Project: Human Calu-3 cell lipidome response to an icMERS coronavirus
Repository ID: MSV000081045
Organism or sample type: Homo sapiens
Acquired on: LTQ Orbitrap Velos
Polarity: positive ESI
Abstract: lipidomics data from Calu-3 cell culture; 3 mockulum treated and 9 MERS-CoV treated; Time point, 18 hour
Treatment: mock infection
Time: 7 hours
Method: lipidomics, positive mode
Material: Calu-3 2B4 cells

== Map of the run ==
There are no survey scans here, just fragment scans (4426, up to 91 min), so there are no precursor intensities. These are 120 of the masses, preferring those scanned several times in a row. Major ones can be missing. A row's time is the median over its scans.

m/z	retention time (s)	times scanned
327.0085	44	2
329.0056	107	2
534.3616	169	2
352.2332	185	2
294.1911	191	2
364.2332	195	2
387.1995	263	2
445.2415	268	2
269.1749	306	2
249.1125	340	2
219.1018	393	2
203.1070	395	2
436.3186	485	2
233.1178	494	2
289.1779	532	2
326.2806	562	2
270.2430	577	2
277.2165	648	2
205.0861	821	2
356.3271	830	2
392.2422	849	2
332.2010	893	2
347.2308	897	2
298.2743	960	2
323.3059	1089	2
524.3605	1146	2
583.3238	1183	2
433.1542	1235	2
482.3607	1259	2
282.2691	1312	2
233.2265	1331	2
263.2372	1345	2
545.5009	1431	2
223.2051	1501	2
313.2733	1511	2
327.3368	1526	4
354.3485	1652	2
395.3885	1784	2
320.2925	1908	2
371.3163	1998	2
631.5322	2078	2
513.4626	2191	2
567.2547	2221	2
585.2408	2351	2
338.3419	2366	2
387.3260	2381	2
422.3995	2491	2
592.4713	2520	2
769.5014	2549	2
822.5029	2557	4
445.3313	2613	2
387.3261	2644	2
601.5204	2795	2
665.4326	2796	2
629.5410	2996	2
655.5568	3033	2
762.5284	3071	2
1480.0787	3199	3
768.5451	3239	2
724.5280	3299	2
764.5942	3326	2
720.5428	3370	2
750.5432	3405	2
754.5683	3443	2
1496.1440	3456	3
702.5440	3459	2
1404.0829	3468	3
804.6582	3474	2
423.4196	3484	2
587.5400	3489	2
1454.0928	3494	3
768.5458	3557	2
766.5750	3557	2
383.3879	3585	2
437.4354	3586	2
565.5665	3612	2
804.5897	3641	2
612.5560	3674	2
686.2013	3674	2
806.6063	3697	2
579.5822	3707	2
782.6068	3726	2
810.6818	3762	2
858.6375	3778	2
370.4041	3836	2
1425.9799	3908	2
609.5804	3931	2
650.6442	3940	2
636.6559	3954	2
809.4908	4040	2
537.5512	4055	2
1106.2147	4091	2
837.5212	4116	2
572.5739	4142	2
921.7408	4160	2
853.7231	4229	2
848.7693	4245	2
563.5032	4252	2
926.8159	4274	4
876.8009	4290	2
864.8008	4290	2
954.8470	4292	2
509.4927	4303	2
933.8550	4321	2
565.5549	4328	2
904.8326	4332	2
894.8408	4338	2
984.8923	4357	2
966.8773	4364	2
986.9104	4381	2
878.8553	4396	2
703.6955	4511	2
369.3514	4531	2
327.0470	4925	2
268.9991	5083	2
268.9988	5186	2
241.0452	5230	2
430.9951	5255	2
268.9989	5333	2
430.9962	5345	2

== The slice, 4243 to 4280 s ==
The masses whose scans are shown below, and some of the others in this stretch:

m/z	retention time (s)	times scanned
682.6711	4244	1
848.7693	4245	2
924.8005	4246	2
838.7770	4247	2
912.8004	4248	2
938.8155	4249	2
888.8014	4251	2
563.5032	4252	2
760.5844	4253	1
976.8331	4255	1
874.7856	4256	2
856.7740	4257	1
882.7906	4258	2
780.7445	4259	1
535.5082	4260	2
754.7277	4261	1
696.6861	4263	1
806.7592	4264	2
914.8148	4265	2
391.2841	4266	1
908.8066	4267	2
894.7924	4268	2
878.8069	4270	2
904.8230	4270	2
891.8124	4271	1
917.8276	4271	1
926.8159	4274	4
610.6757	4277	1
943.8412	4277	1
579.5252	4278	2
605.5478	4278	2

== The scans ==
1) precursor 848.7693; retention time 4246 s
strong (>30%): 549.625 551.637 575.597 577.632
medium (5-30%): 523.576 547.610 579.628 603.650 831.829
Ion formula probably C53H102NO6+. This scan alone may not settle the call.

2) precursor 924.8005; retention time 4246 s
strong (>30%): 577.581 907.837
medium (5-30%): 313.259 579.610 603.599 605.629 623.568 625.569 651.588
Ion formula probably C59H106NO6+. This scan alone may not settle the call.
Peak formulas, by exact mass:
- 579.610 C39H79O2+

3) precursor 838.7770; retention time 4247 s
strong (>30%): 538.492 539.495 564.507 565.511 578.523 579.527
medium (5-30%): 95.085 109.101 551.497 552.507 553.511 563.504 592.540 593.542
Ion formula probably C52H102NO6+. The selected precursor is its M+2 isotope peak.

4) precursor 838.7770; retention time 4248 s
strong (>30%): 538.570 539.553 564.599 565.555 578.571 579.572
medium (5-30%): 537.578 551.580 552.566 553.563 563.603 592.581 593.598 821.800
Ion formula probably C52H102NO6+. The selected precursor is its M+2 isotope peak.

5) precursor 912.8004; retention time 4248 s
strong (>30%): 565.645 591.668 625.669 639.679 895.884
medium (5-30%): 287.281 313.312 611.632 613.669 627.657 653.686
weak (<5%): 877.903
The ion is C58H106NO6+. This scan alone may not settle the call.

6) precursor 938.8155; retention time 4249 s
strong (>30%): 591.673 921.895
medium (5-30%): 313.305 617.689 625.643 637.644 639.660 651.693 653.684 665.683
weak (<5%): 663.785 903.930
Ion formula probably C60H108NO6+. This scan alone may not settle the call.

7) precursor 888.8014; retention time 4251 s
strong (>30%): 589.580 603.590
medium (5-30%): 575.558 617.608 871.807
Ion formula probably C56H106NO6+.

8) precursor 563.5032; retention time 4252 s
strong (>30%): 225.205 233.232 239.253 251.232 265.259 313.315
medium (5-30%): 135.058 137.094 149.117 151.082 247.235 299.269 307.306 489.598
The ion is C36H67O4+. This scan alone may not settle the call.

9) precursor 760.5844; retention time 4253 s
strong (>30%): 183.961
Ion formula probably C42H83NO8P+. This scan alone may not settle the call. Some main peaks are unassigned, so the spectrum may be mixed.

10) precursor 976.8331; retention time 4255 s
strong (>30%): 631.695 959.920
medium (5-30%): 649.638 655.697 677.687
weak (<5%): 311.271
Ion formula probably C63H110NO6+. This scan alone may not settle the call.

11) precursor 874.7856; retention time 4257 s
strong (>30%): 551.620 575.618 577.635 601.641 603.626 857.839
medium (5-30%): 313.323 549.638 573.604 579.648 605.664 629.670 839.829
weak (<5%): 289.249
Ion formula probably C55H104NO6+.

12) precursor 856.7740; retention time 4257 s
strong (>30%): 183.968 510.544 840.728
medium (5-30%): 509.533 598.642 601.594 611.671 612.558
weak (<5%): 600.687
Ion formula probably C55H102NO5+. This scan alone may not settle the call. Some main peaks are unassigned, so the spectrum may be mixed.

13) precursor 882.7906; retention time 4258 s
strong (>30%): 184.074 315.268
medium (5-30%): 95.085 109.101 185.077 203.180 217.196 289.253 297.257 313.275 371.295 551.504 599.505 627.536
Low-mass fragments fit 109.101 C8H13+, 95.085 C7H11+. No formula scored well. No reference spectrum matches.

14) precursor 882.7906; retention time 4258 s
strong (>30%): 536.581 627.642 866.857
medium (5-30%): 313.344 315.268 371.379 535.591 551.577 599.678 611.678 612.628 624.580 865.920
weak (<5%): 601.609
Ion formula probably C57H104NO5+.

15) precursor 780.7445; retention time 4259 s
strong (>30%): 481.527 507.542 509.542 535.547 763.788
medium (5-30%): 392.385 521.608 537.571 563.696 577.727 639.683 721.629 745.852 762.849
Ion formula probably C49H98NO5+.

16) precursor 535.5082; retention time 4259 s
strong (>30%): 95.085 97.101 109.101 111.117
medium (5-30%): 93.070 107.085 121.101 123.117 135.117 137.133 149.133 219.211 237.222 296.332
Ion formula probably C35H67O3+.
Peak formulas, by exact mass:
- 93.070 C7H9+
- 95.085 C7H11+
- 97.101 C7H13+
- 107.085 C8H11+
- 109.101 C8H13+
- 111.117 C8H15+
- 121.101 C9H13+
- 123.117 C9H15+
- 135.117 C10H15+
- 137.133 C10H17+
- 149.133 C11H17+
- 219.211 C16H27+
- 237.222 C16H29O+

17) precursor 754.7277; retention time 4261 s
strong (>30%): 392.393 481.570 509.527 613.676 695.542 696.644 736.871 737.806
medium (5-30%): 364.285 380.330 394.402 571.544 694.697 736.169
Ion formula probably C47H96NO5+. This scan alone may not settle the call.

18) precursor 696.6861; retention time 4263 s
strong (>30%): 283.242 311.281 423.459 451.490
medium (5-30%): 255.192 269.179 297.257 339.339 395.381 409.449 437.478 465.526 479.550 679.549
Ion formula probably C44H90NO4+. This scan alone may not settle the call.

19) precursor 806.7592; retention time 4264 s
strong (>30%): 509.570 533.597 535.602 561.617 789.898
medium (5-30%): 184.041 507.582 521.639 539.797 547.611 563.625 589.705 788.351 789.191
Ion formula probably C51H100NO5+. This scan alone may not settle the call.

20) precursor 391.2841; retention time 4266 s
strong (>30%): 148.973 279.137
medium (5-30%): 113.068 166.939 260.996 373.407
Ion formula probably C24H39O4+. This scan alone may not settle the call. Some main peaks are unassigned, so the spectrum may be mixed.

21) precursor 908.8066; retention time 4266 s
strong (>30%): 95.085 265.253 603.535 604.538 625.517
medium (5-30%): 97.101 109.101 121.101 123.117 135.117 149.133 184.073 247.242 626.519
Ion formula probably C59H106NO5+. This ion alone may not settle the call.
Peak formulas, by exact mass:
- 95.085 C7H11+
- 97.101 C7H13+
- 109.101 C8H13+
- 121.101 C9H13+
- 123.117 C9H15+
- 135.117 C10H15+
- 149.133 C11H17+
- 247.242 C18H31+
- 265.253 C18H33O+
- 603.535 C39H71O4+

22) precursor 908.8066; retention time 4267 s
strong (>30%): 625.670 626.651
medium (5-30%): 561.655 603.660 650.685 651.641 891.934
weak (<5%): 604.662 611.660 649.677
Ion formula probably C59H106NO5+. This ion alone may not settle the call.

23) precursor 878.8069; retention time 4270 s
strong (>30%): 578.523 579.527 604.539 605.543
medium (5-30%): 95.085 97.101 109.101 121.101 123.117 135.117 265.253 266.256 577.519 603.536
Low-mass fragments fit 135.117 C10H15+, 123.117 C9H15+, 121.101 C9H13+, 109.101 C8H13+, 97.101 C7H13+, 95.085 C7H11+. No formula scored well. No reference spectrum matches.

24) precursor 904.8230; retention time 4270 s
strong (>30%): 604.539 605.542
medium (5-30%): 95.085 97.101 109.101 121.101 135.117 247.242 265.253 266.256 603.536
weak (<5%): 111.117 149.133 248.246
Ion formula probably C57H108NO6+. The selected precursor is its M+2 isotope peak.

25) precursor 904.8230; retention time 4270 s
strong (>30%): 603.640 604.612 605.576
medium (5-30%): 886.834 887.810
The ion is C57H108NO6+. The selected precursor is its M+2 isotope peak.

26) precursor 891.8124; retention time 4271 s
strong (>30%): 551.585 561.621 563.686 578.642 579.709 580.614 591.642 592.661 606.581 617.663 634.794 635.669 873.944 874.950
Ion formula probably C55H107N2O6+. This ion alone may not settle the call.

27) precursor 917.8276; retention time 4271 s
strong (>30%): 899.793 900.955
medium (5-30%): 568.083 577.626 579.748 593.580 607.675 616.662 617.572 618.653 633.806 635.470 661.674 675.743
Ion formula probably C57H109N2O6+. This scan alone may not settle the call.

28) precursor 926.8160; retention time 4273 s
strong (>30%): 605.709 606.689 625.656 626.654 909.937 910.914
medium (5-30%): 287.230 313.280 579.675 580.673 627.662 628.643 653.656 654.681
Ion formula probably C59H108NO6+.

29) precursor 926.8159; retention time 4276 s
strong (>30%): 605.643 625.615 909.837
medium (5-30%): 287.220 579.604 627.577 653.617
Ion formula probably C59H108NO6+.

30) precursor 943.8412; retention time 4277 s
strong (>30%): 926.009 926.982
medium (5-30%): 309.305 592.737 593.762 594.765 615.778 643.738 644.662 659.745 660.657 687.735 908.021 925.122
Ion formula probably C59H111N2O6+. This ion alone may not settle the call.

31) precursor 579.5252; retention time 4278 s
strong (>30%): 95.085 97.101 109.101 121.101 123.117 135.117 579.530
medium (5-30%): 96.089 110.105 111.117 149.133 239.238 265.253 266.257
Low-mass fragments fit 149.133 C11H17+, 135.117 C10H15+, 123.117 C9H15+, 121.101 C9H13+, 111.117 C8H15+, 109.101 C8H13+, 97.101 C7H13+, 95.085 C7H11+. Tentative formulas, best first: C39H67N2O+, score 0.22. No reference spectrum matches.

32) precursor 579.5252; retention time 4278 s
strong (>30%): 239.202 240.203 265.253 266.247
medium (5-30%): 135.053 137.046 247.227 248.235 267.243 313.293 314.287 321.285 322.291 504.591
Low-mass fragments fit 137.046 C5H5N4O+. No formula scored well. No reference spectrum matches.

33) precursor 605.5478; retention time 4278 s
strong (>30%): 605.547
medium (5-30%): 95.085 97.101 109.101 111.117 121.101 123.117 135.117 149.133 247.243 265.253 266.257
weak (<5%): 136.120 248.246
Low-mass fragments fit 149.133 C11H17+, 135.117 C10H15+, 123.117 C9H15+, 121.101 C9H13+, 111.117 C8H15+, 109.101 C8H13+, 97.101 C7H13+, 95.085 C7H11+. No formula scored well. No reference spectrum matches.

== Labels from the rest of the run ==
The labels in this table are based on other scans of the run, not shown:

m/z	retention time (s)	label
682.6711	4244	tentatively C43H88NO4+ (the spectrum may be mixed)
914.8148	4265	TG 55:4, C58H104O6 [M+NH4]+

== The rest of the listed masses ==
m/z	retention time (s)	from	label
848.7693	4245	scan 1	tentatively C53H102NO6+
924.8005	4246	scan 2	tentatively C59H106NO6+
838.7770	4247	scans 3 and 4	perhaps an isotope peak of C52H102NO6+
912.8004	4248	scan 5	probably C58H106NO6+
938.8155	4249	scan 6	tentatively C60H108NO6+
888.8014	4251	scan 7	tentatively C56H106NO6+
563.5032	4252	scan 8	probably C36H67O4+
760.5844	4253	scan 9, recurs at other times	tentatively C42H83NO8P+ (the spectrum may be mixed) (perhaps background, or a peak's tail)
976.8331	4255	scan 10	tentatively C63H110NO6+
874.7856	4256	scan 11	tentatively C55H104NO6+
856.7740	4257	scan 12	tentatively C55H102NO5+ (the spectrum may be mixed)
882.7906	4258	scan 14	tentatively C57H104NO5+
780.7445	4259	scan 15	tentatively C49H98NO5+
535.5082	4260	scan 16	tentatively C35H67O3+
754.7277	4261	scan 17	tentatively C47H96NO5+
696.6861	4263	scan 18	tentatively C44H90NO4+
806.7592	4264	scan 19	tentatively C51H100NO5+
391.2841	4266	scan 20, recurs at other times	tentatively C24H39O4+ (the spectrum may be mixed) (perhaps background, or a peak's tail)
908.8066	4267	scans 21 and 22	tentatively C59H106NO5+
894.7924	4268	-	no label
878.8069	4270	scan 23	no label
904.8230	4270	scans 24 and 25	perhaps an isotope peak of C57H108NO6+
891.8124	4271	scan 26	tentatively C55H107N2O6+
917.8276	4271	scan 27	tentatively C57H109N2O6+
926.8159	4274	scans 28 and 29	tentatively C59H108NO6+
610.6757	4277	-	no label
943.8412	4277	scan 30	tentatively C59H111N2O6+
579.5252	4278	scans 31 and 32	no label
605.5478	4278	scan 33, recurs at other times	no label (perhaps background, or a peak's tail)